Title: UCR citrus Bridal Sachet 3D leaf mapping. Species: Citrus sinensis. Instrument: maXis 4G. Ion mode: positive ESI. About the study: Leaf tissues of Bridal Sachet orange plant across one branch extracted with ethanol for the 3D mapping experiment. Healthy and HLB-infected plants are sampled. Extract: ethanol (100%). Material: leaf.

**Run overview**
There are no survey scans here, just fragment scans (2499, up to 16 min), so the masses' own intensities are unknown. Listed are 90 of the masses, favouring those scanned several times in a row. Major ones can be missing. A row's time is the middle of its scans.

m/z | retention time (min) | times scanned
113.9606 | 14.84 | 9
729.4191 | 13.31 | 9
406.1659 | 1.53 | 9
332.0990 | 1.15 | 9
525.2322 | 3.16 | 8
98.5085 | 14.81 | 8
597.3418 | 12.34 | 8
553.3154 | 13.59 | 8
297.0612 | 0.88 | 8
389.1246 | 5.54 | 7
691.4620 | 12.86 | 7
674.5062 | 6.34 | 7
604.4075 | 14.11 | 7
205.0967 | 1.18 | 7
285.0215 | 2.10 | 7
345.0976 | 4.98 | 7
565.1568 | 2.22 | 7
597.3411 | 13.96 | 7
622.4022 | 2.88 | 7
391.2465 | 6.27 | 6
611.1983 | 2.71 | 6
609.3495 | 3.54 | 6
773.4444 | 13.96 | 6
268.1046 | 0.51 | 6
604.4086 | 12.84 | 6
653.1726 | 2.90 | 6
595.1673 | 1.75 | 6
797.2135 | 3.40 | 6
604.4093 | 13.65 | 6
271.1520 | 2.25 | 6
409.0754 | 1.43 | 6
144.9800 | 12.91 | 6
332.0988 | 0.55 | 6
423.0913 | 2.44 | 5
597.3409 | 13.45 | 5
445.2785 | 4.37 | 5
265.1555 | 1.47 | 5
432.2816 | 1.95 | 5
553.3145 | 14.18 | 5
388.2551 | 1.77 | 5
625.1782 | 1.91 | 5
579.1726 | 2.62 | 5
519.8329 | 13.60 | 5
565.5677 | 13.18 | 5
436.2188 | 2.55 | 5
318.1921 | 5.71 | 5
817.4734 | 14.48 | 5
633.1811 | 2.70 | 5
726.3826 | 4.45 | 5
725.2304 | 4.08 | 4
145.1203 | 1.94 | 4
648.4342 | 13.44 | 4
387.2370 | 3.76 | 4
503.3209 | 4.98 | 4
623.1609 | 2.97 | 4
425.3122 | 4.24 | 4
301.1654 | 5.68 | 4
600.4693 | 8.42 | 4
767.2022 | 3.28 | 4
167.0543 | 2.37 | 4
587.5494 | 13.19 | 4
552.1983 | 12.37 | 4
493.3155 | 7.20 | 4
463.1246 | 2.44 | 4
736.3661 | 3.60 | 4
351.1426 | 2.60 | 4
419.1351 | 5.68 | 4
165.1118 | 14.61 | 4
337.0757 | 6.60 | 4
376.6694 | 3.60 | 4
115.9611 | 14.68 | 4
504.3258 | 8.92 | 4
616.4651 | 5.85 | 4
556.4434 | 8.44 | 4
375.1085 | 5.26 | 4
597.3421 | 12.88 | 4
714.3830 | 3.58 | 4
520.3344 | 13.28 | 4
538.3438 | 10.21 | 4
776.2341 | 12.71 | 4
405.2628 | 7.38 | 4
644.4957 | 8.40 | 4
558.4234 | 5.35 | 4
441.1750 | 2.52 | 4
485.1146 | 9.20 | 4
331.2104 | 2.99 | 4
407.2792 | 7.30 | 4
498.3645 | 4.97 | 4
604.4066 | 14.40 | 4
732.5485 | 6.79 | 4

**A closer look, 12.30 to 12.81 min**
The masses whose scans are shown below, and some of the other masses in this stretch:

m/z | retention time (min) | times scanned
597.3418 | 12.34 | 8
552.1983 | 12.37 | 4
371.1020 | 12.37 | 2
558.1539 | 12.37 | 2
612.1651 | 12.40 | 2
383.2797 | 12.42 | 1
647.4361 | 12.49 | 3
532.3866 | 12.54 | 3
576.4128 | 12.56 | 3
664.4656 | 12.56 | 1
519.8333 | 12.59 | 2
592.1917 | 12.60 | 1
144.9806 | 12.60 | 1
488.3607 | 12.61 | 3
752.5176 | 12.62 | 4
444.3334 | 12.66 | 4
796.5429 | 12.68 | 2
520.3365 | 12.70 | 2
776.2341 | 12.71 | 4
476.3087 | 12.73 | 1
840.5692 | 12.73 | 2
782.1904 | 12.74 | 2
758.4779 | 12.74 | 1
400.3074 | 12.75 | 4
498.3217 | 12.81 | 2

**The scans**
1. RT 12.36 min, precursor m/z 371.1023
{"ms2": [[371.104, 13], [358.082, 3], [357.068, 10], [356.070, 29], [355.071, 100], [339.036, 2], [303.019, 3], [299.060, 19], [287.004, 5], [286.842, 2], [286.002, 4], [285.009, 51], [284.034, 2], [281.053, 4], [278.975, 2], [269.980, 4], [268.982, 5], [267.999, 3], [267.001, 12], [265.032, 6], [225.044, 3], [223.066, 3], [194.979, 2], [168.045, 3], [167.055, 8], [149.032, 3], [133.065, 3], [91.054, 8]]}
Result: Reads as siloxane background ion.

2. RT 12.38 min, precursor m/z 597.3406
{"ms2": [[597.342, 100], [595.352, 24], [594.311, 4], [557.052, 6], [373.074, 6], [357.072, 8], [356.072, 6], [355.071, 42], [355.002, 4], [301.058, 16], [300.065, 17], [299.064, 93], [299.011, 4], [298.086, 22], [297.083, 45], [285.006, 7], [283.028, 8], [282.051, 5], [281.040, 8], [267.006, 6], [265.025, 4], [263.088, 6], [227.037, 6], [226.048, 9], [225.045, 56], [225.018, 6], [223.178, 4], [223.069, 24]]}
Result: Reads as siloxane background ion.

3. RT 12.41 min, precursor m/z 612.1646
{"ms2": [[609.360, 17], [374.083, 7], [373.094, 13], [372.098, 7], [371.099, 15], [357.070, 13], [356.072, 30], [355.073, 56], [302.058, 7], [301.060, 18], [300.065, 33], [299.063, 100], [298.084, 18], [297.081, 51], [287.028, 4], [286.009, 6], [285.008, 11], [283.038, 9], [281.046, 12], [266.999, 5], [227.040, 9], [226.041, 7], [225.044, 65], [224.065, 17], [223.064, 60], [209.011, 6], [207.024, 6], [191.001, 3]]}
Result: Reads as siloxane background ion.

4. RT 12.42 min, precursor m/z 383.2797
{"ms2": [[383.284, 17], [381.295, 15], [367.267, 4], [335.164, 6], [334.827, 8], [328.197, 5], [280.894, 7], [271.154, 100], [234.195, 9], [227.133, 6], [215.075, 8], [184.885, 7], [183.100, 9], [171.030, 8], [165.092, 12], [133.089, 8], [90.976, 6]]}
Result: Ion C22H39O5+, likely [M+H]+ of C22H38O5; structure open. A better scan would help confirm this.
Candidates for C22H38O5 [M+H]+, with the chance of each: misoprostol, CCCCC(C)(O)CC=CC1C(O)CC(=O)C1CCCCCCC(=O)OC, p=0.13; not listed, p=0.87
Annotated peaks: 165.092: C10H13O2+; 183.100: C10H15O3+; 271.154: C14H23O5+

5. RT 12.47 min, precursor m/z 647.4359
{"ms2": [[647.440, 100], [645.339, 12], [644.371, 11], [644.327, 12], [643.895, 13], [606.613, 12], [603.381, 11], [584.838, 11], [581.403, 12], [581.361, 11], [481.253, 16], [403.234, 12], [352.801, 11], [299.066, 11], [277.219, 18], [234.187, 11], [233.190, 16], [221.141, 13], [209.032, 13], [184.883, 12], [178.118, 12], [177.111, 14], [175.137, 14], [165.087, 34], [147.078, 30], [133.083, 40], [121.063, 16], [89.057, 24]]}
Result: Best ion formula, uncertain: C34H63O11+. A better scan would help confirm this. Some main peaks are unassigned, so the spectrum may be mixed.

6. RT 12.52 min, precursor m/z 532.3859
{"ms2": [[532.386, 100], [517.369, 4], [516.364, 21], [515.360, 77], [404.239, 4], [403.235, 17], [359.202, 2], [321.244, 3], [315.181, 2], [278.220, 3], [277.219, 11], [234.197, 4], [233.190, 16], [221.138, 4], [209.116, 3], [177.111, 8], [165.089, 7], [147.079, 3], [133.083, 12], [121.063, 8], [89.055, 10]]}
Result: Likely CC(C)(C)CC(C)(C)c1ccc(OCCOCCOCCOCCOCCOCCOCCO)cc1 (C28H50O8, [M+NH4]+). Likely class: Benzene and substituted derivatives.
Candidates for C28H50O8 [M+NH4]+, with the chance of each: CC(C)(C)CC(C)(C)c1ccc(OCCOCCOCCOCCOCCOCCOCCO)cc1, p=0.76; CCCCCC(C)(C)c1ccc(OCCOCCOCCOCCOCCOCCOCCO)cc1, p=0.04; not listed, p=0.20
Annotated peaks: 165.089: C10H13O2+; 233.190: C16H25O+ (*CCOc1ccc(C(C)(C)CC(C)(C)C)cc1); 515.360: C28H51O8+; 532.386: C28H54NO8+ precursor

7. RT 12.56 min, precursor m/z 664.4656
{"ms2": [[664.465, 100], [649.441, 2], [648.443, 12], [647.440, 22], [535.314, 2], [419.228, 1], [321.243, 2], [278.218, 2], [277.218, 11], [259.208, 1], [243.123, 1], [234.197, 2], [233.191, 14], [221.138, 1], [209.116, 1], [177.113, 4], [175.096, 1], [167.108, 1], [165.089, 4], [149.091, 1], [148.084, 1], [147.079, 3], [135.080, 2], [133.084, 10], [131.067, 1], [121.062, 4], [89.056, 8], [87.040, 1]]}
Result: [M+NH4]+ of C34H62O11; best candidate, uncertain: Oxtoxynol-10, CC(C)(C)CC(C)(C)c1ccc(OCCOCCOCCOCCOCCOCCOCCOCCOCCOCCO)cc1. Likely class: Benzene and substituted derivatives.
Candidates for C34H62O11 [M+NH4]+, with the chance of each: Oxtoxynol-10, CC(C)(C)CC(C)(C)c1ccc(OCCOCCOCCOCCOCCOCCOCCOCCOCCOCCO)cc1, p=0.60; CCCCCCCCc1ccc(OCCOCCOCCOCCOCCOCCOCCOCCOCCOCCO)cc1, p=0.10; CCCCCC(C)(C)c1ccc(OCCOCCOCCOCCOCCOCCOCCOCCOCCOCCO)cc1, p=0.04; not listed, p=0.26
Annotated peaks: 133.084: C6H13O3+; 135.080: C9H11O+; 147.079: C10H11O+; 165.089: C10H13O2+; 167.108: C10H15O2+; 175.096: C8H15O4+; 177.113: C8H17O4+; 209.116: C12H17O3+; 221.138: C10H21O5+; 233.191: C16H25O+; 243.123: C12H19O5+; 277.218: C18H29O2+; 419.228: C20H35O9+; 535.314: C26H47O11+; 647.440: C34H63O11+; 664.465: C34H66NO11+ precursor

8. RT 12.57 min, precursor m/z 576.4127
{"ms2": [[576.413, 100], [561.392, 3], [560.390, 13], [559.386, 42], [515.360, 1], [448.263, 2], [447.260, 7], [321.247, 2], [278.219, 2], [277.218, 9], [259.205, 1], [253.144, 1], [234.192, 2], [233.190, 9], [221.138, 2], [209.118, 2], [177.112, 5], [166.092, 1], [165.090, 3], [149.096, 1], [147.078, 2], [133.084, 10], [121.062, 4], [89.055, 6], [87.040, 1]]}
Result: Likely Anapoe-X-114, CC(C)(C)CC(C)(C)c1ccc(OCCOCCOCCOCCOCCOCCOCCOCCO)cc1 (C30H54O9, [M+NH4]+).
Candidates for C30H54O9 [M+NH4]+, with the chance of each: Anapoe-X-114, CC(C)(C)CC(C)(C)c1ccc(OCCOCCOCCOCCOCCOCCOCCOCCO)cc1, p=0.75; CCCCCCCCc1ccc(OCCOCCOCCOCCOCCOCCOCCOCCO)cc1, p=0.04; not listed, p=0.21
Annotated peaks: 165.090: C10H13O2+; 177.112: C8H17O4+ (*CCOCCOCCOCCO); 233.190: C16H25O+ (*CCOc1ccc(C(C)(C)CC(C)(C)C)cc1); 447.260: C22H39O9+ (*c1ccc(OCCOCCOCCOCCOCCOCCOCCOCCO)cc1); 559.386: C30H55O9+; 576.413: C30H58NO9+ precursor

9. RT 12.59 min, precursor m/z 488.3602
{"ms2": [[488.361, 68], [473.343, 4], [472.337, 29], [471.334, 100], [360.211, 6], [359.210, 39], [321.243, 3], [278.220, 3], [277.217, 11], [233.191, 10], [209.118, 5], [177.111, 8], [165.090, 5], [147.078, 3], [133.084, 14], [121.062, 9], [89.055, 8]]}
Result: Likely CC(C)(C)CC(C)(C)c1ccc(OCCOCCOCCOCCOCCOCCO)cc1 (C26H46O7, [M+NH4]+).
Candidates for C26H46O7 [M+NH4]+, with the chance of each: CC(C)(C)CC(C)(C)c1ccc(OCCOCCOCCOCCOCCOCCO)cc1, p=0.76; not listed, p=0.24
Annotated peaks: 165.090: C10H13O2+; 209.118: C12H17O3+; 233.191: C16H25O+ (*CCOc1ccc(C(C)(C)CC(C)(C)C)cc1); 471.334: C26H47O7+; 488.361: C26H50NO7+ precursor

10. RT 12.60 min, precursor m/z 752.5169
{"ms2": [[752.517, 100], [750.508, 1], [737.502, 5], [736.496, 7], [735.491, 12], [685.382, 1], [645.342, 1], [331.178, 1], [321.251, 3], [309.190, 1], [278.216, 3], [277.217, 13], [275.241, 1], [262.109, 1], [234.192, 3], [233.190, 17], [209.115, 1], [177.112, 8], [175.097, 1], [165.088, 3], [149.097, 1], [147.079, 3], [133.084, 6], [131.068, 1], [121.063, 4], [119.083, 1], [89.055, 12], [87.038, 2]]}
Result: Tentatively CC(C)(C)CC(C)(C)c1ccc(OCCOCCOCCOCCOCCOCCOCCOCCOCCOCCOCCOCCO)cc1 or a related isomer (C38H70O13, [M+NH4]+).
Candidates for C38H70O13 [M+NH4]+, with the chance of each: CC(C)(C)CC(C)(C)c1ccc(OCCOCCOCCOCCOCCOCCOCCOCCOCCOCCOCCOCCO)cc1, p=0.46; CCCCCCCCc1ccc(OCCOCCOCCOCCOCCOCCOCCOCCOCCOCCOCCOCCO)cc1, p=0.12; not listed, p=0.42
Annotated peaks: 131.068: C6H11O3+; 147.079: C10H11O+; 175.097: C8H15O4+; 177.112: C8H17O4+; 209.115: C12H17O3+; 233.190: C16H25O+; 277.217: C18H29O2+; 309.190: C14H29O7+; 735.491: C38H71O13+; 752.517: C38H74NO13+ precursor

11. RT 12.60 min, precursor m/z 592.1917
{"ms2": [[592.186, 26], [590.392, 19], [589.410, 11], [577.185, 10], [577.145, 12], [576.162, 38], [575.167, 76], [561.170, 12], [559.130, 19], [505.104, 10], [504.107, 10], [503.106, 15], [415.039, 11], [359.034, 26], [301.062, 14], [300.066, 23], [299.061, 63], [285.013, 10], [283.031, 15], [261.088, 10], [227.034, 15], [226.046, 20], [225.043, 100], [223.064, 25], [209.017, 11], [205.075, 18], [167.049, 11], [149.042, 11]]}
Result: Reads as siloxane background ion. A better scan would help confirm this.

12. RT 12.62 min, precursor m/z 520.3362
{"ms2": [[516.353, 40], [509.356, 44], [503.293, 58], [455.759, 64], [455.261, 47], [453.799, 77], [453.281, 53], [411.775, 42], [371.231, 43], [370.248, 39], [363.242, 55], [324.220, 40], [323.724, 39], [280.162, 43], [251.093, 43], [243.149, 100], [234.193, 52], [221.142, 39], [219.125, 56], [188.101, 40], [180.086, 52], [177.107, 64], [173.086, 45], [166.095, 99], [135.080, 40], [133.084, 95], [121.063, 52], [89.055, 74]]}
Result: Best ion formula, uncertain: C22H50NO12+. A better scan would help confirm this. Some main peaks are unassigned, so the spectrum may be mixed.

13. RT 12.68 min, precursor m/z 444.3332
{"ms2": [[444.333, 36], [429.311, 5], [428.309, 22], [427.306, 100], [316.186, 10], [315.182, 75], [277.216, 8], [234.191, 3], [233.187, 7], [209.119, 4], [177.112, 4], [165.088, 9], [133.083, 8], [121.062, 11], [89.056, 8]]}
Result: The ion is C24H46NO6+. A better scan would help confirm this.

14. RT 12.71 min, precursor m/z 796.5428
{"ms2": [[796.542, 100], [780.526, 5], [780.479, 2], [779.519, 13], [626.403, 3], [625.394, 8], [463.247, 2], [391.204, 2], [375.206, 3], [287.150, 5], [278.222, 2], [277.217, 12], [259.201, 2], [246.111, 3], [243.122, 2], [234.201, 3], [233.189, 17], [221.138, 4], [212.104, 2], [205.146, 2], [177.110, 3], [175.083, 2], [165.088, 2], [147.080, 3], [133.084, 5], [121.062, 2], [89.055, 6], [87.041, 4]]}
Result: [M+NH4]+ of C40H74O14; best candidate, uncertain: Triton X-100.13, CC(C)(C)CC(C)(C)c1ccc(OCCOCCOCCOCCOCCOCCOCCOCCOCCOCCOCCOCCOCCO)cc1.
Candidates for C40H74O14 [M+NH4]+, with the chance of each: Triton X-100.13, CC(C)(C)CC(C)(C)c1ccc(OCCOCCOCCOCCOCCOCCOCCOCCOCCOCCOCCOCCOCCO)cc1, p=0.51; CCCCCCCCc1ccc(OCCOCCOCCOCCOCCOCCOCCOCCOCCOCCOCCOCCOCCO)cc1, p=0.10; not listed, p=0.39
Annotated peaks: 147.080: C10H11O+; 177.110: C8H17O4+; 221.138: C10H21O5+; 233.189: C16H25O+; 243.122: C12H19O5+; 246.111: C14H16NO3+; 277.217: C18H29O2+; 287.150: C14H23O6+; 375.206: C29H27+; 391.204: C29H27O+; 626.403: C30H60NO12+; 779.519: C40H75O14+; 796.542: C40H78NO14+ precursor

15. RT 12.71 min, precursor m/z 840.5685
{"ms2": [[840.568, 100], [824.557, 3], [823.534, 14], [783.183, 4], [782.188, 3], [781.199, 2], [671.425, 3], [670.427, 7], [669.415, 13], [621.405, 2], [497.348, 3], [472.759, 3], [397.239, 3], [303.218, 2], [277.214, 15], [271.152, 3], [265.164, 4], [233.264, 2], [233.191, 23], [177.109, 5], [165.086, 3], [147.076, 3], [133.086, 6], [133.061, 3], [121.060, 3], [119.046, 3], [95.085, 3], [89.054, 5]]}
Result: Ion C42H82NO15+, likely [M+NH4]+ of C42H78O15; structure open. A better scan would help confirm this.
Candidates for C42H78O15 [M+NH4]+, with the chance of each: Triton X-100.14, CC(C)(C)CC(C)(C)c1ccc(OCCOCCOCCOCCOCCOCCOCCOCCOCCOCCOCCOCCOCCOCCO)cc1, p=0.30; CCCCCCCCc1ccc(OCCOCCOCCOCCOCCOCCOCCOCCOCCOCCOCCOCCOCCOCCO)cc1, p=0.09; not listed, p=0.61
Annotated peaks: 95.085: C7H11+; 133.086: C6H13O3+; 233.191: C16H25O+; 265.164: C12H25O6+; 271.152: C14H23O5+; 277.214: C18H29O2+; 823.534: C42H79O15+; 840.568: C42H82NO15+ precursor

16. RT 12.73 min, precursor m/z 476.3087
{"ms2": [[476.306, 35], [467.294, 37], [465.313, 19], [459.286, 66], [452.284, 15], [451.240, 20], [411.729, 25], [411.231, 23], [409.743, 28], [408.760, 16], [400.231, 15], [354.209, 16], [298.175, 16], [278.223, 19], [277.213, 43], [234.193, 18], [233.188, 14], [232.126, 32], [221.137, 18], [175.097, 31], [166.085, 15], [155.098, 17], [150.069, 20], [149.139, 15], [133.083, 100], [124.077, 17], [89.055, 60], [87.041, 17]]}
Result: Best ion formula, uncertain: C20H46NO11+. A better scan would help confirm this. Some main peaks are unassigned, so the spectrum may be mixed.

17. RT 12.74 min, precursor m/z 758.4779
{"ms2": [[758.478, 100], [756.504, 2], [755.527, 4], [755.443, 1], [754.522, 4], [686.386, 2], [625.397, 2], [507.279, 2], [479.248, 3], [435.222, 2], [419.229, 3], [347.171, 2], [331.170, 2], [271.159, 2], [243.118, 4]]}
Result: The ion is C32H72NO18+. This ion alone may not settle the call.

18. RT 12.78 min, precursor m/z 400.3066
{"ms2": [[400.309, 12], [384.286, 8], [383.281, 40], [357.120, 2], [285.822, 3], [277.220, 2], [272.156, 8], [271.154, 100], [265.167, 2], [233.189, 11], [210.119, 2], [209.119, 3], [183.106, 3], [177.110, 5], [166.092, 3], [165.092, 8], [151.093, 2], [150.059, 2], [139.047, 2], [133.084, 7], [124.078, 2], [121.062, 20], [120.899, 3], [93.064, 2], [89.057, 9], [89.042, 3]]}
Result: The ion is C22H42NO5+. A better scan would help confirm this.
Annotated peaks: 271.154: C14H23O5+; 383.281: C22H39O5+; 400.309: C22H42NO5+ precursor

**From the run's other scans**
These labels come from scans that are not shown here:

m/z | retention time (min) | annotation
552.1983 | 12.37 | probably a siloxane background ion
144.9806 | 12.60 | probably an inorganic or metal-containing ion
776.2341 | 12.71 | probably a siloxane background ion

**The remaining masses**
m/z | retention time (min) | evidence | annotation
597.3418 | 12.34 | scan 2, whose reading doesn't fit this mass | unlabelled
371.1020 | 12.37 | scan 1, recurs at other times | probably a siloxane background ion (perhaps background, or a peak's tail)
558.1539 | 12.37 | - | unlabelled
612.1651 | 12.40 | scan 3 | probably a siloxane background ion
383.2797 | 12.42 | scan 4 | probably C22H38O5 [M+H]+
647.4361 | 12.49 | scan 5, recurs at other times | tentatively C34H63O11+ (the spectrum may be mixed) (perhaps background, or a peak's tail)
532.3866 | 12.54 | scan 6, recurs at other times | likely CC(C)(C)CC(C)(C)c1ccc(OCCOCCOCCOCCOCCOCCOCCO)cc1, C28H50O8 [M+NH4]+, usually a lab contaminant (perhaps background, or a peak's tail)
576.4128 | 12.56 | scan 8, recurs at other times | likely Anapoe-X-114, C30H54O9 [M+NH4]+, usually a lab contaminant (perhaps background, or a peak's tail)
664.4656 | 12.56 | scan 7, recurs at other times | tentatively Oxtoxynol-10, C34H62O11 [M+NH4]+, usually a lab contaminant (perhaps background, or a peak's tail)
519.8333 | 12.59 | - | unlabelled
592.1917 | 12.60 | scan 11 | probably a siloxane background ion
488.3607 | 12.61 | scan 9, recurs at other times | likely CC(C)(C)CC(C)(C)c1ccc(OCCOCCOCCOCCOCCOCCO)cc1, C26H46O7 [M+NH4]+, usually a lab contaminant (perhaps background, or a peak's tail)
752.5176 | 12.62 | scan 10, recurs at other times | tentatively CC(C)(C)CC(C)(C)c1ccc(OCCOCCOCCOCCOCCOCCOCCOCCOCCOCCOCCOCCO)cc1 or an isomer, C38H70O13 [M+NH4]+, usually a lab contaminant (perhaps background, or a peak's tail)
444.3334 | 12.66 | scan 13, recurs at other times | probably C24H46NO6+ (perhaps background, or a peak's tail)
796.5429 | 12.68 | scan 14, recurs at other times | tentatively Triton X-100.13, C40H74O14 [M+NH4]+, usually a lab contaminant (perhaps background, or a peak's tail)
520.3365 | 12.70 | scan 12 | tentatively C22H50NO12+ (the spectrum may be mixed)
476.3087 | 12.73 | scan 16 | tentatively C20H46NO11+ (the spectrum may be mixed)
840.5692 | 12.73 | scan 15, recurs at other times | probably C42H78O15 [M+NH4]+ (perhaps background, or a peak's tail)
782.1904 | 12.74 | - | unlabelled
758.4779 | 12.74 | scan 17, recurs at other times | probably C32H72NO18+ (perhaps background, or a peak's tail)
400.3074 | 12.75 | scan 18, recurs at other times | probably C22H42NO5+ (perhaps background, or a peak's tail)
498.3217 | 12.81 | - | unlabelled